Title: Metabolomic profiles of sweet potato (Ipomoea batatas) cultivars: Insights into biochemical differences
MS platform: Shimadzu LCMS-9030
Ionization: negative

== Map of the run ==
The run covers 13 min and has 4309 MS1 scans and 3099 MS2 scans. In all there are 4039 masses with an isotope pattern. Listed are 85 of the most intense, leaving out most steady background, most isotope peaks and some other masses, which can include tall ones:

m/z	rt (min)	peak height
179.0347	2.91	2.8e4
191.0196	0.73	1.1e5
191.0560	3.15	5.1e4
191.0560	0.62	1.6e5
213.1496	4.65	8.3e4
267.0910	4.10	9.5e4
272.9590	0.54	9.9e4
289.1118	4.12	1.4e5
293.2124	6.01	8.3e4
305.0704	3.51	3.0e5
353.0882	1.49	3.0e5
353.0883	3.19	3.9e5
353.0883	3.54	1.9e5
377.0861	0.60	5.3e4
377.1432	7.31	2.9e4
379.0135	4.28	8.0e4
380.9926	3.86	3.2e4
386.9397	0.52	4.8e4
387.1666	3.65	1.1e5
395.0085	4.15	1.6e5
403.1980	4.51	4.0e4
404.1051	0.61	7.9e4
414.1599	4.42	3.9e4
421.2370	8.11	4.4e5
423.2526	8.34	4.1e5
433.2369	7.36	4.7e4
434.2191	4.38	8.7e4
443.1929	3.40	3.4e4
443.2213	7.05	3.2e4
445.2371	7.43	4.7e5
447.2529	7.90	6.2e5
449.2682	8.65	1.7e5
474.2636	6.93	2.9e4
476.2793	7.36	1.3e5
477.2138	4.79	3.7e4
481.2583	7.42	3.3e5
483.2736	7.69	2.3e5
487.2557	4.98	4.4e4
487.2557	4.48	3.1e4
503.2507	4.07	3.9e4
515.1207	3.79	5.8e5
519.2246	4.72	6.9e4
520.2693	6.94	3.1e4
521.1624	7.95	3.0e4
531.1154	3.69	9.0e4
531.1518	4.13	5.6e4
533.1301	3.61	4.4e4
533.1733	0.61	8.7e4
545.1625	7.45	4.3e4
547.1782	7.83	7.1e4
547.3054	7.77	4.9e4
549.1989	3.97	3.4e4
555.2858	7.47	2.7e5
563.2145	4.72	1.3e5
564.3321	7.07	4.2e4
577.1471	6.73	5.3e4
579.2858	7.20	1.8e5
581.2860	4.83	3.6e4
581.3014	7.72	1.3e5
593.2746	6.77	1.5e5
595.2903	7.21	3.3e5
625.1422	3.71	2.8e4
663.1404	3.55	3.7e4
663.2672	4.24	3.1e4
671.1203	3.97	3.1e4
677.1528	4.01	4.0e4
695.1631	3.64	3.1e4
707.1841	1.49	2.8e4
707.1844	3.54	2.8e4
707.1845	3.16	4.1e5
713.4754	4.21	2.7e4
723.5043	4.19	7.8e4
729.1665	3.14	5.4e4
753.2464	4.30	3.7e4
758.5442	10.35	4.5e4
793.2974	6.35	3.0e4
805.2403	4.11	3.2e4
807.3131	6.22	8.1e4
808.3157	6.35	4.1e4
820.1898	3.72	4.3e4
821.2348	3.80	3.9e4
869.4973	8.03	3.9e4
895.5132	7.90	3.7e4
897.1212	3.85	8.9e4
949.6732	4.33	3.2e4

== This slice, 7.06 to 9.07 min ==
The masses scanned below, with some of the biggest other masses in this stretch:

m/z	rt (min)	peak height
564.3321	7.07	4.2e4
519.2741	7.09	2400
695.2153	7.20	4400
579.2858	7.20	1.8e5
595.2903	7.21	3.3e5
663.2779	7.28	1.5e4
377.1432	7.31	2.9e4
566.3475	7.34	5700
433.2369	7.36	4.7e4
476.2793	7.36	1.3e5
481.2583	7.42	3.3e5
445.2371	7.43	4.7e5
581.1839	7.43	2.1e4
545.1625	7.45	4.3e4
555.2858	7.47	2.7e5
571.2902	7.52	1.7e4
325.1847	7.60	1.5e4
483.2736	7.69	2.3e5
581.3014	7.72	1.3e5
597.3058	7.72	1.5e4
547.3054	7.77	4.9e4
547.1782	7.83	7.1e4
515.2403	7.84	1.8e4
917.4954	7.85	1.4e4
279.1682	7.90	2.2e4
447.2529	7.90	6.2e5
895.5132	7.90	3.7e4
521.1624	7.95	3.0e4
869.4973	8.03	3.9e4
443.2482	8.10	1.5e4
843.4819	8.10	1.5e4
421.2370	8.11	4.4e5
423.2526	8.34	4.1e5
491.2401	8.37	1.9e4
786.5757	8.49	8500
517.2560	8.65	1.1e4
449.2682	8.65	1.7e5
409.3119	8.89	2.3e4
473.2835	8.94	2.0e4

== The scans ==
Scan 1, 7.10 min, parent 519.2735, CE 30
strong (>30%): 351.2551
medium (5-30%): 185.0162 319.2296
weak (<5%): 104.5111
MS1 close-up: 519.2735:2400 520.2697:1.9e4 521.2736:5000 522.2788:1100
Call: Best ion formula, uncertain: C25H44O9P-. This ion alone may not settle the call.
Peaks:
- 351.2551 C21H35O4-

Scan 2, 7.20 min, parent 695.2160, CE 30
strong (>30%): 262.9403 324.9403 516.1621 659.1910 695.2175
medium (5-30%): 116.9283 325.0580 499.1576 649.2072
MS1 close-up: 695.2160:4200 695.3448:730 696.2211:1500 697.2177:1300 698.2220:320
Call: Neutral losses: 2 H2O to 659.1910, CH2O2 to 649.2072. Ranked ion formulas (unconfirmed): C27H39N2O19- 0.47. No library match.

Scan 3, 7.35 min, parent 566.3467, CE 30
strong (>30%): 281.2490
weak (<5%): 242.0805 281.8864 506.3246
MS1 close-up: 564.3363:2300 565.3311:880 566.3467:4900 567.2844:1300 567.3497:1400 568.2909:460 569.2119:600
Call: Ion C27H53NO9P-, likely [M+HCOO]- of C26H52NO7P; structure open.
Peaks:
- 281.2490 C18H33O2-
- 506.3246 C25H49NO7P- (C2H4O2 lost)

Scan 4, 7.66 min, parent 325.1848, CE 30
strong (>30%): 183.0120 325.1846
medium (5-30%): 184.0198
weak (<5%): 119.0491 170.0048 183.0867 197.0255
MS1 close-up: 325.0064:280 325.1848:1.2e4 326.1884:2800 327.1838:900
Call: Ion C18H29O3S-, likely [M-H]- of C18H30O3S; structure open. Class: Benzene and substituted derivatives.
Peaks:
- 183.0120 C8H7O3S-
- 325.1846 C18H29O3S- precursor
Possible structures for C18H30O3S [M-H]- (probability):
- 0.24 4-dodecan-6-ylbenzenesulfonic acid, CCCCCCC(CCCCC)c1ccc(S(=O)(=O)O)cc1
- 0.13 4-dodecan-3-ylbenzenesulfonic acid, CCCCCCCCCC(CC)c1ccc(S(=O)(=O)O)cc1
- 0.11 4-dodecan-5-ylbenzenesulfonic acid, CCCCCCCC(CCCC)c1ccc(S(=O)(=O)O)cc1
- 0.05 Dodecylbenzenesulfonic acid, CCCCCCCCCCCCc1ccc(S(=O)(=O)O)cc1
- 0.04 4-dodecan-4-ylbenzenesulfonic acid, CCCCCCCCC(CCC)c1ccc(S(=O)(=O)O)cc1
- 0.43 none of these

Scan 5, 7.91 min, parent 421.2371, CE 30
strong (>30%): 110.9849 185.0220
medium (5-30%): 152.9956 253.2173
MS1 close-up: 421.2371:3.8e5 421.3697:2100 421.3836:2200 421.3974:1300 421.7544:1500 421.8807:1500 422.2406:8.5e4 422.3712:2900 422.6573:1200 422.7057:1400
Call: Ion C20H38O7P-, likely [M-H]- of C20H39O7P; structure open. Class: Glycerophospholipids.
Peaks:
- 110.9849 CH4O4P-
- 152.9956 C3H6O5P-
- 185.0220 C4H10O6P-
- 253.2173 C16H29O2-
Possible structures for C20H39O7P [M-H]- (probability):
- 0.17 CCCCCCC=CCCCCCCCC(=O)OCC(O)COP(=O)(O)OC (in silico)
- 0.83 none of these

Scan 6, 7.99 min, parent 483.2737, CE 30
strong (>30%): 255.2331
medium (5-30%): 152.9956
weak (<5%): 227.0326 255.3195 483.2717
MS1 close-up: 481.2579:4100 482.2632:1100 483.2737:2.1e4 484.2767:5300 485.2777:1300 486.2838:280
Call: Lipid: LPG 16:0 (C22H45O9P, [M-H]-).
Peaks:
- 152.9956 C3H6O5P-
- 255.2331 C16H31O2-
- 483.2717 C22H44O9P- precursor

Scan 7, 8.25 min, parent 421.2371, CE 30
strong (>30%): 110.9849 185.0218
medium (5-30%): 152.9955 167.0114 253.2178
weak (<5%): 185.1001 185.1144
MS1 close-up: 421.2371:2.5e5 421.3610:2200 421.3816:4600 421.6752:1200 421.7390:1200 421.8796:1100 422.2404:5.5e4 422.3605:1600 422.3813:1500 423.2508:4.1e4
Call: Ion C20H38O7P-, likely [M-H]- of C20H39O7P; structure open.
Peaks:
- 110.9849 CH4O4P-
- 152.9955 C3H6O5P-
- 167.0114 C4H8O5P-
- 185.0218 C4H10O6P-
- 253.2178 C16H29O2-
Possible structures for C20H39O7P [M-H]- (probability):
- 0.17 CCCCCCC=CCCCCCCCC(=O)OCC(O)COP(=O)(O)OC (in silico)
- 0.83 none of these

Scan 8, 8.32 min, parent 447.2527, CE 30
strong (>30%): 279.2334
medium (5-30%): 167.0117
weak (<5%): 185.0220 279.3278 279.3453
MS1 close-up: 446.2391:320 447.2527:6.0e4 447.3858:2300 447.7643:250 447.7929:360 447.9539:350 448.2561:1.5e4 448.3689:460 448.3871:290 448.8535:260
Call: Tentatively CCCCCC=CCC=CCCCCCCCC(=O)OCC(O)COP(=O)(O)OC or a related isomer (C22H41O7P, [M-H]-). Class: Glycerophospholipids.
Peaks:
- 167.0117 C4H8O5P-
- 279.2334 C18H31O2-

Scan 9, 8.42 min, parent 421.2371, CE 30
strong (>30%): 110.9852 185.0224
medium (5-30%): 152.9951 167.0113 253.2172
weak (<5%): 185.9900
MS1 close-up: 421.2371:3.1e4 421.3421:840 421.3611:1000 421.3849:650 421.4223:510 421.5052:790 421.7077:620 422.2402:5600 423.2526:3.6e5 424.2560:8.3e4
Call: Ion C20H38O7P-, likely [M-H]- of C20H39O7P; structure open.
Peaks:
- 110.9852 CH4O4P-
- 152.9951 C3H6O5P-
- 167.0113 C4H8O5P-
- 185.0224 C4H10O6P-
- 253.2172 C16H29O2-
Possible structures for C20H39O7P [M-H]- (probability):
- 0.17 CCCCCCC=CCCCCCCCC(=O)OCC(O)COP(=O)(O)OC (in silico)
- 0.83 none of these

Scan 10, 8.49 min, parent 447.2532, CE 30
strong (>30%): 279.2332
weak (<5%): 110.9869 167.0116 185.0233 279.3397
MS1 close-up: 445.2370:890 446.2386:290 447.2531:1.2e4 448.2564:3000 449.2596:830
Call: Tentatively CCCCCC=CCC=CCCCCCCCC(=O)OCC(O)COP(=O)(O)OC or a related isomer (C22H41O7P, [M-H]-).
Peaks:
- 167.0116 C4H8O5P-
- 279.2332 C18H31O2-

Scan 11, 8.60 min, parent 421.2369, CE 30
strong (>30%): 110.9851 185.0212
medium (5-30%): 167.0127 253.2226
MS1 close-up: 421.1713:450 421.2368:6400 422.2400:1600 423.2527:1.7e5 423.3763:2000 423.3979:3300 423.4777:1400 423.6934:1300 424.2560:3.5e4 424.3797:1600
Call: Ion C20H38O7P-, likely [M-H]- of C20H39O7P; structure open.
Peaks:
- 110.9851 CH4O4P-
- 185.0212 C4H10O6P-
Possible structures for C20H39O7P [M-H]- (probability):
- 0.17 CCCCCCC=CCCCCCCCC(=O)OCC(O)COP(=O)(O)OC (in silico)
- 0.83 none of these

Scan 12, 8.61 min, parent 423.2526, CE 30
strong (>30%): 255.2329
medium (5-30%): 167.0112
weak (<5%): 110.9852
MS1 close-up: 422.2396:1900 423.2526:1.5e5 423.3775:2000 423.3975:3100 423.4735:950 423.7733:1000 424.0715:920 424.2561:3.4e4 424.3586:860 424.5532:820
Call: Tentatively CCCCCCCCCCCCCCCC(=O)OCC(O)COP(=O)(O)OC or a related isomer (C20H41O7P, [M-H]-).
Peaks:
- 167.0112 C4H8O5P-
- 255.2329 C16H31O2-

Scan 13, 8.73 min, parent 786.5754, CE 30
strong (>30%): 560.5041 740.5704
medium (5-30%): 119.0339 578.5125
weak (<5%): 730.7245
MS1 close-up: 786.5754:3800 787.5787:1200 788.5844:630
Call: The ion is C43H80NO11-.
Peaks:
- 119.0339 C4H7O4-
- 560.5041 C36H66NO3-
- 578.5125 C36H68NO4-
- 740.5704 C42H78NO9- (CH2O2 lost)

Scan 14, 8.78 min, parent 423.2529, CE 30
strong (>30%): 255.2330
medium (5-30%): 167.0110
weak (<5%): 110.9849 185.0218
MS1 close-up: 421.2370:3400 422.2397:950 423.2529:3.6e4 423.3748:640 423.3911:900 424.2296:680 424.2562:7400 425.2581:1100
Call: Tentatively CCCCCCCCCCCCCCCC(=O)OCC(O)COP(=O)(O)OC or a related isomer (C20H41O7P, [M-H]-).
Peaks:
- 167.0110 C4H8O5P-
- 255.2330 C16H31O2-

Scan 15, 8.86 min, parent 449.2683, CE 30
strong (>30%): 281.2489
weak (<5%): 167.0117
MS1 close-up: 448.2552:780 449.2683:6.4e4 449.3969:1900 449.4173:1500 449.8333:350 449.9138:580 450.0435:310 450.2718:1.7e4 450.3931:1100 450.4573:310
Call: Ion C22H42O7P-, likely [M-H]- of C22H43O7P; structure open.
Peaks:
- 281.2489 C18H33O2-
Possible structures for C22H43O7P [M-H]- (probability):
- 0.47 CCCCCCCCC=CCCCCCCCC(=O)OCC(O)COP(=O)(O)OC
- 0.17 CCCCCCCCC=CCCCCCCCC(=O)OC(CO)COP(=O)(O)OC
- 0.04 (2-methoxy-3-phosphonooxypropyl) (Z)-octadec-9-enoate, CCCCCCCCC=CCCCCCCCC(=O)OCC(COP(=O)(O)O)OC
- 0.32 none of these

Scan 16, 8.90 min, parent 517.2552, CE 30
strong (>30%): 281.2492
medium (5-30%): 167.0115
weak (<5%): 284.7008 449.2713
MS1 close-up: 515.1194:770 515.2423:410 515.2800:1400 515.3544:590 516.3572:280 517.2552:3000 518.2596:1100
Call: Appears at about the same time as scan 15, and together they fit one molecule, C22H43O7P, as [M-H]- there and [M-H+HCOONa]- here. So this ion is probably C23H43NaO9P-.
Peaks:
- 281.2492 C18H33O2-

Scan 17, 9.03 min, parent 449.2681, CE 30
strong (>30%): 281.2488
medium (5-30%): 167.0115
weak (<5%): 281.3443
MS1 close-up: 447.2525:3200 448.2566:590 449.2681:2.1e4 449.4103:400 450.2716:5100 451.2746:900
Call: Ion C22H42O7P-, likely [M-H]- of C22H43O7P; structure open. Class: Glycerophospholipids.
Peaks:
- 167.0115 C4H8O5P-
- 281.2488 C18H33O2-
Possible structures for C22H43O7P [M-H]- (probability):
- 0.47 CCCCCCCCC=CCCCCCCCC(=O)OCC(O)COP(=O)(O)OC
- 0.17 CCCCCCCCC=CCCCCCCCC(=O)OC(CO)COP(=O)(O)OC
- 0.04 (2-methoxy-3-phosphonooxypropyl) (Z)-octadec-9-enoate, CCCCCCCCC=CCCCCCCCC(=O)OCC(COP(=O)(O)O)OC
- 0.32 none of these

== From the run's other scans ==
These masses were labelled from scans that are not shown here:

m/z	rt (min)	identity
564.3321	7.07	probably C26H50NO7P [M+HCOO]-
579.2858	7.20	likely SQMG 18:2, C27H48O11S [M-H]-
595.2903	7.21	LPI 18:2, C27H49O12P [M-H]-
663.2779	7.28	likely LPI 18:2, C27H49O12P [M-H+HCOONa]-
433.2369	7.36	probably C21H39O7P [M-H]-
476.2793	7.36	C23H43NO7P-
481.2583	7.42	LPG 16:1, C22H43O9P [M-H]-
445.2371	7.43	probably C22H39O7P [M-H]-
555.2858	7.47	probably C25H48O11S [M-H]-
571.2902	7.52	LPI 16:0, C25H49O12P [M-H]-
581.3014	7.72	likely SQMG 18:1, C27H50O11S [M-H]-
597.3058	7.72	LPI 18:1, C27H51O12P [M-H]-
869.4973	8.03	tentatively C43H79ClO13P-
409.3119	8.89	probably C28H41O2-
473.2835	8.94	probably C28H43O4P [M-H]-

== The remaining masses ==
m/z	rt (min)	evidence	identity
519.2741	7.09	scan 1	tentatively C25H44O9P-
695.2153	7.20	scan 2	no label
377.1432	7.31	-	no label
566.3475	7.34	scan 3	probably C26H52NO7P [M+HCOO]-
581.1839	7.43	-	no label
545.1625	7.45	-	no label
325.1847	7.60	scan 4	probably C18H30O3S [M-H]-
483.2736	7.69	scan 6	LPG 16:0, C22H45O9P [M-H]-
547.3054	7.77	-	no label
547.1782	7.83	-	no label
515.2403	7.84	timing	probably [M-H+HCOONa]- of the molecule that gives 447.2529 (tentatively CCCCCC=CCC=CCCCCCCCC(=O)OCC(O)COP(=O)(O)OC or an isomer)
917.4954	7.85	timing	probably [2M+Na-2H]- of the molecule that gives 447.2529 (tentatively CCCCCC=CCC=CCCCCCCCC(=O)OCC(O)COP(=O)(O)OC or an isomer)
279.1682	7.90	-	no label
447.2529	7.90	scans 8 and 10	tentatively CCCCCC=CCC=CCCCCCCCC(=O)OCC(O)COP(=O)(O)OC or an isomer, C22H41O7P [M-H]-
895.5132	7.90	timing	probably [2M-H]- of the molecule that gives 447.2529 (tentatively CCCCCC=CCC=CCCCCCCCC(=O)OCC(O)COP(=O)(O)OC or an isomer)
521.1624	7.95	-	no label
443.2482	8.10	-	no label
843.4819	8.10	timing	probably [2M-H]- of the molecule that gives 421.2370 (C20H39O7P)
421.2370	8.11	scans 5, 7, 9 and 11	probably C20H39O7P [M-H]-
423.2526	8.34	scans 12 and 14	tentatively CCCCCCCCCCCCCCCC(=O)OCC(O)COP(=O)(O)OC or an isomer, C20H41O7P [M-H]-
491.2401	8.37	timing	probably [M-H+HCOONa]- of the molecule that gives 423.2526 (tentatively CCCCCCCCCCCCCCCC(=O)OCC(O)COP(=O)(O)OC or an isomer)
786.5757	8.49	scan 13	C43H80NO11-
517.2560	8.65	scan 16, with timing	probably [M-H+HCOONa]- of the molecule that gives 449.2682 (C22H43O7P)
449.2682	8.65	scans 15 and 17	probably C22H43O7P [M-H]-

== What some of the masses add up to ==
- At 7.90 min, 4 masses probably come from one molecule, tentatively CCCCCC=CCC=CCCCCCCCC(=O)OCC(O)COP(=O)(O)OC or an isomer (C22H41O7P): 447.2529 [M-H]-, 515.2403 [M-H+HCOONa]-, 895.5132 [2M-H]- and 917.4954 [2M+Na-2H]-.
- At 8.11 min, 2 masses probably come from one molecule, C20H39O7P: 421.2370 [M-H]- and 843.4819 [2M-H]-.
- At 8.34 min, 2 masses probably come from one molecule, tentatively CCCCCCCCCCCCCCCC(=O)OCC(O)COP(=O)(O)OC or an isomer (C20H41O7P): 423.2526 [M-H]- and 491.2401 [M-H+HCOONa]-.
- At 8.65 min, 2 masses probably come from one molecule, C22H43O7P: 449.2682 [M-H]- and 517.2560 [M-H+HCOONa]-.